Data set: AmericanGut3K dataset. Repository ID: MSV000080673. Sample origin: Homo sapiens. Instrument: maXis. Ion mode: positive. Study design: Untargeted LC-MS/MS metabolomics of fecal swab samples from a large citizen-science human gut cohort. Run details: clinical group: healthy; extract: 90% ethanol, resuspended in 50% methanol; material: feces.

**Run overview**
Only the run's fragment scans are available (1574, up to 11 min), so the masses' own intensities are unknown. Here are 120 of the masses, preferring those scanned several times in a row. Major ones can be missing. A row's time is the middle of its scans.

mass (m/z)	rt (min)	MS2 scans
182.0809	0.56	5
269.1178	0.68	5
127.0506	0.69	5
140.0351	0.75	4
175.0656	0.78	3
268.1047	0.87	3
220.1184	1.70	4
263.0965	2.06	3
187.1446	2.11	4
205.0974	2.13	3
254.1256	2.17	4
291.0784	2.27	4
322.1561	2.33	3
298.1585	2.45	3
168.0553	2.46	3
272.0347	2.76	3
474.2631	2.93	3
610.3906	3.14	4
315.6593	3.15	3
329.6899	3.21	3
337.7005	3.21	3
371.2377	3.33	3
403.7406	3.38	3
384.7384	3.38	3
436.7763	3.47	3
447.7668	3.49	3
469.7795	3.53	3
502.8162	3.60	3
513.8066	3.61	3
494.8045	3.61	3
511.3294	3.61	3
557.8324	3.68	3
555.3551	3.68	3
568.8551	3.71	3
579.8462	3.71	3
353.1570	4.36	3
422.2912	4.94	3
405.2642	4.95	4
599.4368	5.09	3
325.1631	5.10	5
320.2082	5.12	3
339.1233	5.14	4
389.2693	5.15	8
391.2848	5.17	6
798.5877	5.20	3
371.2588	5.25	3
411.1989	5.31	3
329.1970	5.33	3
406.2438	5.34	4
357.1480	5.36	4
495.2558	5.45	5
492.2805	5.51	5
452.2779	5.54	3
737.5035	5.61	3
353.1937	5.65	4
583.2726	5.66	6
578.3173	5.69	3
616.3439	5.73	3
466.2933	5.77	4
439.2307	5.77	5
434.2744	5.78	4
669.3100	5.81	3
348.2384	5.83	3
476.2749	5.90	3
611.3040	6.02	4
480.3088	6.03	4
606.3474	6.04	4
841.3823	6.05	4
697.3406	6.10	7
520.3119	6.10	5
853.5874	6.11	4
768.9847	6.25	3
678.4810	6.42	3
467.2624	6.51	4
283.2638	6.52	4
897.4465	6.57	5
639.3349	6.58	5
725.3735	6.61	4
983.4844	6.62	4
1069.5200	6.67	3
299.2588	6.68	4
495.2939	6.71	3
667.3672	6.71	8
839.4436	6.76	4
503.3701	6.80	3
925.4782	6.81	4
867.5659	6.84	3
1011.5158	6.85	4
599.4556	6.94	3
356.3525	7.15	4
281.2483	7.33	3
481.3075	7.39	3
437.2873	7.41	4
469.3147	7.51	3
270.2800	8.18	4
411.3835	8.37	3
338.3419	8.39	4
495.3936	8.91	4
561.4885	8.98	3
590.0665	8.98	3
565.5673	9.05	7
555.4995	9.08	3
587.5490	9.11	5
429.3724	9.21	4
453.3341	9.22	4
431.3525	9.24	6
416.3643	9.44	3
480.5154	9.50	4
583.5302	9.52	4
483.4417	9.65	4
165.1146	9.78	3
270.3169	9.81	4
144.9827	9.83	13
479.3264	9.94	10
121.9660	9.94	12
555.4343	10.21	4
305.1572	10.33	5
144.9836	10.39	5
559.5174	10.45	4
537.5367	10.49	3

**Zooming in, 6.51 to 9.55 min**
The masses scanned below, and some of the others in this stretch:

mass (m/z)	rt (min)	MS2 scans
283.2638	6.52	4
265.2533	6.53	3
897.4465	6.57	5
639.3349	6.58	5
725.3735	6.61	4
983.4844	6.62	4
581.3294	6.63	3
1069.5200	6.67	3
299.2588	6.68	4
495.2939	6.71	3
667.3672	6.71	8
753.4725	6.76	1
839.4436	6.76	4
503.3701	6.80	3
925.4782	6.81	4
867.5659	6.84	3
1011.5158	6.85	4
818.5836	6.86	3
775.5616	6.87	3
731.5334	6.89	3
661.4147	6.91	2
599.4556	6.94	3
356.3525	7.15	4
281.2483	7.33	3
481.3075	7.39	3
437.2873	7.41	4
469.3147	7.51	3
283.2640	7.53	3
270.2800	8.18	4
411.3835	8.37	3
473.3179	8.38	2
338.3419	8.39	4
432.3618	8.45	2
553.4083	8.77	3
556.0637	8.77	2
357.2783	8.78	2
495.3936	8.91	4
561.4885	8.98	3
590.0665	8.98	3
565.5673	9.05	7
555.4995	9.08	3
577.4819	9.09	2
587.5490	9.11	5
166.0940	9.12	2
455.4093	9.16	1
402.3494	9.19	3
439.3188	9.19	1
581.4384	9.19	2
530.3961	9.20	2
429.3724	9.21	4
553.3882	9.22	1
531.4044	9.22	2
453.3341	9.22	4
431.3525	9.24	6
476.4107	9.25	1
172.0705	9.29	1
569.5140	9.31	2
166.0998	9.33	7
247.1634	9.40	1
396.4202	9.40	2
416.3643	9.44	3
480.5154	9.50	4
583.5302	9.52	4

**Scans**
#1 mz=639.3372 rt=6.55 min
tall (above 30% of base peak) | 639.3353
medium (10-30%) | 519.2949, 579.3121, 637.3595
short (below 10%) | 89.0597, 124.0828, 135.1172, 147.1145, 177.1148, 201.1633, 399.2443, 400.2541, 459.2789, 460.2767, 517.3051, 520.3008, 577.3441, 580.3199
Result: Ion formula probably C31H52NaO12+. This scan alone may not settle the call. Estimated probability 0.73.
Peak assignments: 89.0597: C4H9O2+; 135.1172: C10H15+; 201.1633: C15H21+; 459.2789: C20H43O11+; 460.2767: C25H41NaO6+•; 579.3121: C29H48NaO10+; 639.3353: C31H52NaO12+ (precursor)

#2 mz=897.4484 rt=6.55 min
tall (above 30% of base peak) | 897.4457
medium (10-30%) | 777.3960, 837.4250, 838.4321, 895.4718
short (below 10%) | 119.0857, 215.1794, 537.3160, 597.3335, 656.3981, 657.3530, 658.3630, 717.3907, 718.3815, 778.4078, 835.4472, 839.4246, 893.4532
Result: Ion formula probably C43H70NaO18+. This scan alone may not settle the call. Estimated probability 0.71.
Peak assignments: 119.0857: C9H11+; 215.1794: C16H23+; 537.3160: C31H46NaO6+; 658.3630: C35H55NaO10+•; 835.4472: C42H68NaO15+; 897.4457: C43H70NaO18+ (precursor)

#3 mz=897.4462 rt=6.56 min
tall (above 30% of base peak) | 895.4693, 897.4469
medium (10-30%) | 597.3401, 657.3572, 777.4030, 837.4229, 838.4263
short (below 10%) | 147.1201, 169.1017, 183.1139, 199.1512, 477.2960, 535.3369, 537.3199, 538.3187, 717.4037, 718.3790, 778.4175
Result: Ion formula probably C43H70NaO18+. This scan alone may not settle the call. Estimated probability 0.71.
Peak assignments: 169.1017: C13H13+; 535.3369: C32H48NaO5+; 597.3401: C33H50NaO8+; 657.3572: C35H54NaO10+; 837.4229: C41H66NaO16+; 838.4263: C41H67NaO16+•; 897.4469: C43H70NaO18+ (precursor)

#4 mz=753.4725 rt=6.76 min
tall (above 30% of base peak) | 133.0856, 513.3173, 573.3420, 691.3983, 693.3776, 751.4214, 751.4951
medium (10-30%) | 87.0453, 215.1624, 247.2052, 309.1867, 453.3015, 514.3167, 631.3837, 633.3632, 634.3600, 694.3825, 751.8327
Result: Unassigned.

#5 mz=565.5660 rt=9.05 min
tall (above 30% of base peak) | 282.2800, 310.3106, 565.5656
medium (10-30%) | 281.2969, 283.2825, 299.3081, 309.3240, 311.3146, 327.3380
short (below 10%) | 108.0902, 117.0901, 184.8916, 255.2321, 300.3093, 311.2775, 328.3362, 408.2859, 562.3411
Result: [M+H]+ of C36H72N2O2; probably N-[2-(hexadecanoylamino)ethyl]octadecanamide, CCCCCCCCCCCCCCCCCC(=O)NCCNC(=O)CCCCCCCCCCCCCCC or a near isomer. Estimated probability 0.74. Likely class: Fatty Acyls. This scan alone may not settle the call.
Peak assignments: 117.0901: C6H13O2+; 255.2321: C16H31O2+; 282.2800: C18H36NO+; 309.3240: C20H41N2+; 310.3106: C20H40NO+; 327.3380: C20H43N2O+; 565.5656: C36H73N2O2+ (precursor)

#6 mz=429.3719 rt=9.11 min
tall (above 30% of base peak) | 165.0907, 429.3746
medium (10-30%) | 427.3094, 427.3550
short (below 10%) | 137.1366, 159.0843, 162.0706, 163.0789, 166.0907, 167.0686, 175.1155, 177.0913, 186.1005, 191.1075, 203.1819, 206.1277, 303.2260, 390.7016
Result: The ion is C29H49O2+.

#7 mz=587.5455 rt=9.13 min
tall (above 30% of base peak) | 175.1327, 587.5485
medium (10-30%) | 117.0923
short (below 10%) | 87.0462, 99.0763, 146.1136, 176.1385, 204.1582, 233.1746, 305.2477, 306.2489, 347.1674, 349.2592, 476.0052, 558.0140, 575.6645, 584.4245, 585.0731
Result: Elutes with scan 5, and together they fit one molecule, C36H72N2O2, as [M+H]+ there and [M+Na]+ here. So this ion is probably C36H72N2NaO2+.
Peak assignments: 305.2477: C20H33O2+; 587.5485: C36H72N2NaO2+ (precursor)

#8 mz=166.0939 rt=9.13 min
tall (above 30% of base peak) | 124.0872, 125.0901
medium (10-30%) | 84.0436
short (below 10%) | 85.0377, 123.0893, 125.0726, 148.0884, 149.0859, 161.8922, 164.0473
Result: Likely formula C10H12O2 ([M+H]+, ion C10H13O2+). What was isolated is the M+1 isotope of that ion. Estimated probability 0.75.

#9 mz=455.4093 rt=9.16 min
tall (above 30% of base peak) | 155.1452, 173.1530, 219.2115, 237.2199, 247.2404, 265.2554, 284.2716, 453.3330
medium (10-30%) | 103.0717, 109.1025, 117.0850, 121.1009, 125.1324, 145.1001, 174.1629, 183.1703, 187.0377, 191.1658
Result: Ion formula probably C28H55O4+.

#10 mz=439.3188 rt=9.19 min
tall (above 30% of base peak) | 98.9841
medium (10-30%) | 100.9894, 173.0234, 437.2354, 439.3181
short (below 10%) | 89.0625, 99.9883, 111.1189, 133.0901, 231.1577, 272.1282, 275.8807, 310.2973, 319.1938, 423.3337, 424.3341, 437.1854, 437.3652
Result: Ion formula probably C27H44NaO3+. This ion alone may not settle the call. Estimated probability 0.79.

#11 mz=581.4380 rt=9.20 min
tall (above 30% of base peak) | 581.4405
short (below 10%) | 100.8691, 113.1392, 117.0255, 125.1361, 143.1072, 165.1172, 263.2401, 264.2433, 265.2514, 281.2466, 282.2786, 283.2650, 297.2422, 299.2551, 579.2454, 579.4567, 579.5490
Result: Ion formula probably C32H62NaO7+. This scan alone may not settle the call.

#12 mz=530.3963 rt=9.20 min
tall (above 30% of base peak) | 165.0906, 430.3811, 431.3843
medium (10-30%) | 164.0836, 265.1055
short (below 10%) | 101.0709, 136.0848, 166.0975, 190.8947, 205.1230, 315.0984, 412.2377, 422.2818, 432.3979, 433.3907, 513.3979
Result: Ion formula probably C34H53NNaO2+. This ion alone may not settle the call. Estimated probability 0.61.
Peak assignments: 164.0836: C10H12O2+•; 165.0906: C10H13O2+; 205.1230: C13H17O2+; 265.1055: C15H16NNaO2+•; 430.3811: C29H50O2+•

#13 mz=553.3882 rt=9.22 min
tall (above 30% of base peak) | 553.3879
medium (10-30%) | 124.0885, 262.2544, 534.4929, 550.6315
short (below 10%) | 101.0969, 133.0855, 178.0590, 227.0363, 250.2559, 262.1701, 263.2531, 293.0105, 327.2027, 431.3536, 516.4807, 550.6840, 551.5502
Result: The ion is C33H54NaO5+. This ion alone may not settle the call.

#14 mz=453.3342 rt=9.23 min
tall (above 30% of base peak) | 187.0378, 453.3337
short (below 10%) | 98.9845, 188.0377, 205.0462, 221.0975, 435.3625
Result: The ion is C30H45O3+. This scan alone may not settle the call. Estimated probability 0.92.
Peak assignments: 187.0378: C11H7O3+; 453.3337: C30H45O3+ (precursor)

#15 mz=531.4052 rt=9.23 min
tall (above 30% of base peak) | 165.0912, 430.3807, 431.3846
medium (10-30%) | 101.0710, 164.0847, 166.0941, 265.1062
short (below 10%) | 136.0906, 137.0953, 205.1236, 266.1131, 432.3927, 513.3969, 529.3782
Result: [M+H]+ of C33H54O5; probably vitamin e succinate, Cc1c(C)c2c(c(C)c1OC(=O)CCC(=O)O)CCC(C)(CCCC(C)CCCC(C)CCCC(C)C)O2 or a near isomer. Estimated probability 0.90. Likely class: Prenol lipids.
Peak assignments: 137.0953: C9H13O+; 165.0912: C10H13O2+; 265.1062: C14H17O5+; 430.3807: C29H50O2+•

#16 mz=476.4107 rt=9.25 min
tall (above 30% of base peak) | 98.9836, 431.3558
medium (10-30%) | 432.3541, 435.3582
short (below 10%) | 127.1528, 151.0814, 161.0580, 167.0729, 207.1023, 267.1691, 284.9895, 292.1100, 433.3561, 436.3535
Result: Ion formula probably C30H54NO3+. This scan alone may not settle the call. Much of the strong signal is not assigned to this ion.

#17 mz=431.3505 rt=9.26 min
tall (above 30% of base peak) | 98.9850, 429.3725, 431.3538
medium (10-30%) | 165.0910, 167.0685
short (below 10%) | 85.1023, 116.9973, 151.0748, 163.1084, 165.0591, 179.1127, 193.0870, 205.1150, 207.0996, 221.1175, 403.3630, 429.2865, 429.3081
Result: Ion formula probably C28H47O3+. This scan alone may not settle the call.

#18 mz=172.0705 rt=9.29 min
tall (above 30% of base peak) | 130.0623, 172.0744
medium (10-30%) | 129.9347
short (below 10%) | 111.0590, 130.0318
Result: Ion formula probably C6H10N3O3+.

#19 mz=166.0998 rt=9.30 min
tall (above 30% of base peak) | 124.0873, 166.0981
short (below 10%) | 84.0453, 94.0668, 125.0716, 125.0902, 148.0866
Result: Likely formula C8H11N3O ([M+H]+, ion C8H12N3O+). Estimated probability 0.82.
Possible structures for C8H11N3O [M+H]+ (probability): CC(=O)Nc1ccc(C)c(N)n1 (in silico): 8%; N-(2,4-diaminophenyl)acetamide, CC(=O)Nc1ccc(N)cc1N: 8%; CC(=O)Nc1nc(N)ccc1C (in silico): 4%; CC(=O)Nc1cc(C)cc(N)n1 (in silico): 4%; none of these: 76%
Peak assignments: 124.0873: C6H10N3+; 125.0716: C6H9N2O+; 148.0866: C8H10N3+; 166.0981: C8H12N3O+ (precursor)

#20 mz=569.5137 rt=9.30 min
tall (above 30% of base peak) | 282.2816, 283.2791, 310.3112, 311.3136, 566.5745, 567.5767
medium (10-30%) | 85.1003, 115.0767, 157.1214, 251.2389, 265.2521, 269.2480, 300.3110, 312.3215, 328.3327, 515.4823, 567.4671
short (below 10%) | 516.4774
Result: Ion formula probably C35H69O5+. Much of the strong signal is not assigned to this ion.

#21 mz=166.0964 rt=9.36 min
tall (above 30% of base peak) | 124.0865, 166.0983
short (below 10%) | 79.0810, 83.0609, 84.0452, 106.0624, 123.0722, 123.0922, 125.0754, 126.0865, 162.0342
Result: Likely formula C8H11N3O ([M+H]+, ion C8H12N3O+). This scan alone may not settle the call. Estimated probability 0.83.
Peak assignments: 83.0609: C4H7N2+; 84.0452: C4H6NO+; 123.0922: C7H11N2+; 124.0865: C6H10N3+; 166.0983: C8H12N3O+ (precursor)

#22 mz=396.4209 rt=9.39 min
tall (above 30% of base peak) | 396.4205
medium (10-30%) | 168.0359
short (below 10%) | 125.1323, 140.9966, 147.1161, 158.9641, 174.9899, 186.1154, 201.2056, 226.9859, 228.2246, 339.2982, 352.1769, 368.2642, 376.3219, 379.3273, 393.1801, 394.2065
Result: Ion formula probably C26H54NO+. This scan alone may not settle the call.

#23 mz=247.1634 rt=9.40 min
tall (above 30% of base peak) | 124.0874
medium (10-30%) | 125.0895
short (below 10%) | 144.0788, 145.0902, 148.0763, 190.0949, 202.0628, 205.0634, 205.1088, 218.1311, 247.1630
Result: Ion formula probably C11H23N2O4+. This scan alone may not settle the call. Estimated probability 0.65.
Peak assignments: 148.0763: C9H10NO+; 247.1630: C11H23N2O4+ (precursor)

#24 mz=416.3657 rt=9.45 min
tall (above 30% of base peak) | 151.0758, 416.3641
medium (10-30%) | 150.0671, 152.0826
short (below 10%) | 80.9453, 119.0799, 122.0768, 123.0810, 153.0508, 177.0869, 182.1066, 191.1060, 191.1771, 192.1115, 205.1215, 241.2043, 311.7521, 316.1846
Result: Small ions: 151.0758 C9H11O2+, 123.0810 C8H11O+.

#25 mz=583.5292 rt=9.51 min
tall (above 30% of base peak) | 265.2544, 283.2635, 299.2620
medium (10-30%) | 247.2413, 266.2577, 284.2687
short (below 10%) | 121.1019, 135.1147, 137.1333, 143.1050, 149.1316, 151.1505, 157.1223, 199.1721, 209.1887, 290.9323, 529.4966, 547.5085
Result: Likely formula C36H70O5 ([M+H]+, ion C36H71O5+).

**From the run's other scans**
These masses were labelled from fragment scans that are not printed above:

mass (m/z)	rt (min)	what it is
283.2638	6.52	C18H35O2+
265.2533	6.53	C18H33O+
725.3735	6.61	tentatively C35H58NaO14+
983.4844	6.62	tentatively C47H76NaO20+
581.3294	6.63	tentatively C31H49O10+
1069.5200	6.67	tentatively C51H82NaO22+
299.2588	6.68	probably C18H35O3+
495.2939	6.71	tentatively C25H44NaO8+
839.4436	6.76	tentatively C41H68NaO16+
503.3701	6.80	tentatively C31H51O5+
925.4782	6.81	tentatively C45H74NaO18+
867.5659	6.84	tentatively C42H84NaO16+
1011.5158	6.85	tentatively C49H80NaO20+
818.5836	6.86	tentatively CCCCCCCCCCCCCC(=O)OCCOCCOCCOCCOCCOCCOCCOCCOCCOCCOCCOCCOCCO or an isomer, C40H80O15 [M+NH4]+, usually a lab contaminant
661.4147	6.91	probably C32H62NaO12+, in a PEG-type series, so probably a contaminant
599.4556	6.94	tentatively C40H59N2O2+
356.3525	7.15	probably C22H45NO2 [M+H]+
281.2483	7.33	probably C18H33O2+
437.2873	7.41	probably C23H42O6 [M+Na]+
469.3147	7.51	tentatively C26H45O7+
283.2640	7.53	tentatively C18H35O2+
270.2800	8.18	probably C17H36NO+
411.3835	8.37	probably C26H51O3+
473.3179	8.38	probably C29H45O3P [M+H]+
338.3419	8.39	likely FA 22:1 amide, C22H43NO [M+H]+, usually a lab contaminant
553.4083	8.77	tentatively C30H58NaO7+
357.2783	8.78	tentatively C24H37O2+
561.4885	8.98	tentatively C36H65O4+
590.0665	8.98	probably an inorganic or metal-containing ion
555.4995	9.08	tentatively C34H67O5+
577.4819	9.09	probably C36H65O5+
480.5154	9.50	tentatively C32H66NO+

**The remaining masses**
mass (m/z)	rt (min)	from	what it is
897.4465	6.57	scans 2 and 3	tentatively C43H70NaO18+
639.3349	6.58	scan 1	tentatively C31H52NaO12+
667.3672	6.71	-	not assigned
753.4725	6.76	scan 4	not assigned
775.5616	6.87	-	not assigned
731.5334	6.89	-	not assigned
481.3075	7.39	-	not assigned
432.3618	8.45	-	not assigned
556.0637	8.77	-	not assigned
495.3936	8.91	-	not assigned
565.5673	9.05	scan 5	likely N-[2-(hexadecanoylamino)ethyl]octadecanamide or an isomer, C36H72N2O2 [M+H]+, usually a lab contaminant
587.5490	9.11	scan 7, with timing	probably [M+Na]+ of the molecule that gives 565.5673 (likely N-[2-(hexadecanoylamino)ethyl]octadecanamide or an isomer), usually a lab contaminant
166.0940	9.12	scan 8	perhaps an isotope peak of C10H13O2+
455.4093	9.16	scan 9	tentatively C28H55O4+
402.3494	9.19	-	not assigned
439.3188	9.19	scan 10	tentatively C27H44NaO3+
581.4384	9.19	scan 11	tentatively C32H62NaO7+
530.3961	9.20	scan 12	tentatively C34H53NNaO2+
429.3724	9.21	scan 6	probably C29H49O2+
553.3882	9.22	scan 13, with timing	probably [M+Na]+ of the molecule that gives 531.4044 (likely vitamin e succinate or an isomer)
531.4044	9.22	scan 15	likely vitamin e succinate or an isomer, C33H54O5 [M+H]+
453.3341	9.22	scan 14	probably C30H45O3+
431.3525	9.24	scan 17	tentatively C28H47O3+
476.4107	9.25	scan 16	tentatively C30H54NO3+ (the spectrum may be mixed)
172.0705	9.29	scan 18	tentatively C6H10N3O3+
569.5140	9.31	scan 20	tentatively C35H69O5+ (the spectrum may be mixed)
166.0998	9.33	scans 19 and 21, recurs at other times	probably C8H11N3O [M+H]+ (perhaps background, or a peak's tail)
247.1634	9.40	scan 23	tentatively C11H23N2O4+
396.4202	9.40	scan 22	tentatively C26H54NO+
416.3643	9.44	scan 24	not assigned
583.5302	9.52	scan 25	probably C36H70O5 [M+H]+

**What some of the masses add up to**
- At 9.05 min, 2 masses probably come from one molecule, likely N-[2-(hexadecanoylamino)ethyl]octadecanamide or an isomer (C36H72N2O2), usually a lab contaminant: 565.5673 [M+H]+ and 587.5490 [M+Na]+.
- At 9.22 min, 2 masses probably come from one molecule, likely vitamin e succinate or an isomer (C33H54O5): 531.4044 [M+H]+ and 553.3882 [M+Na]+.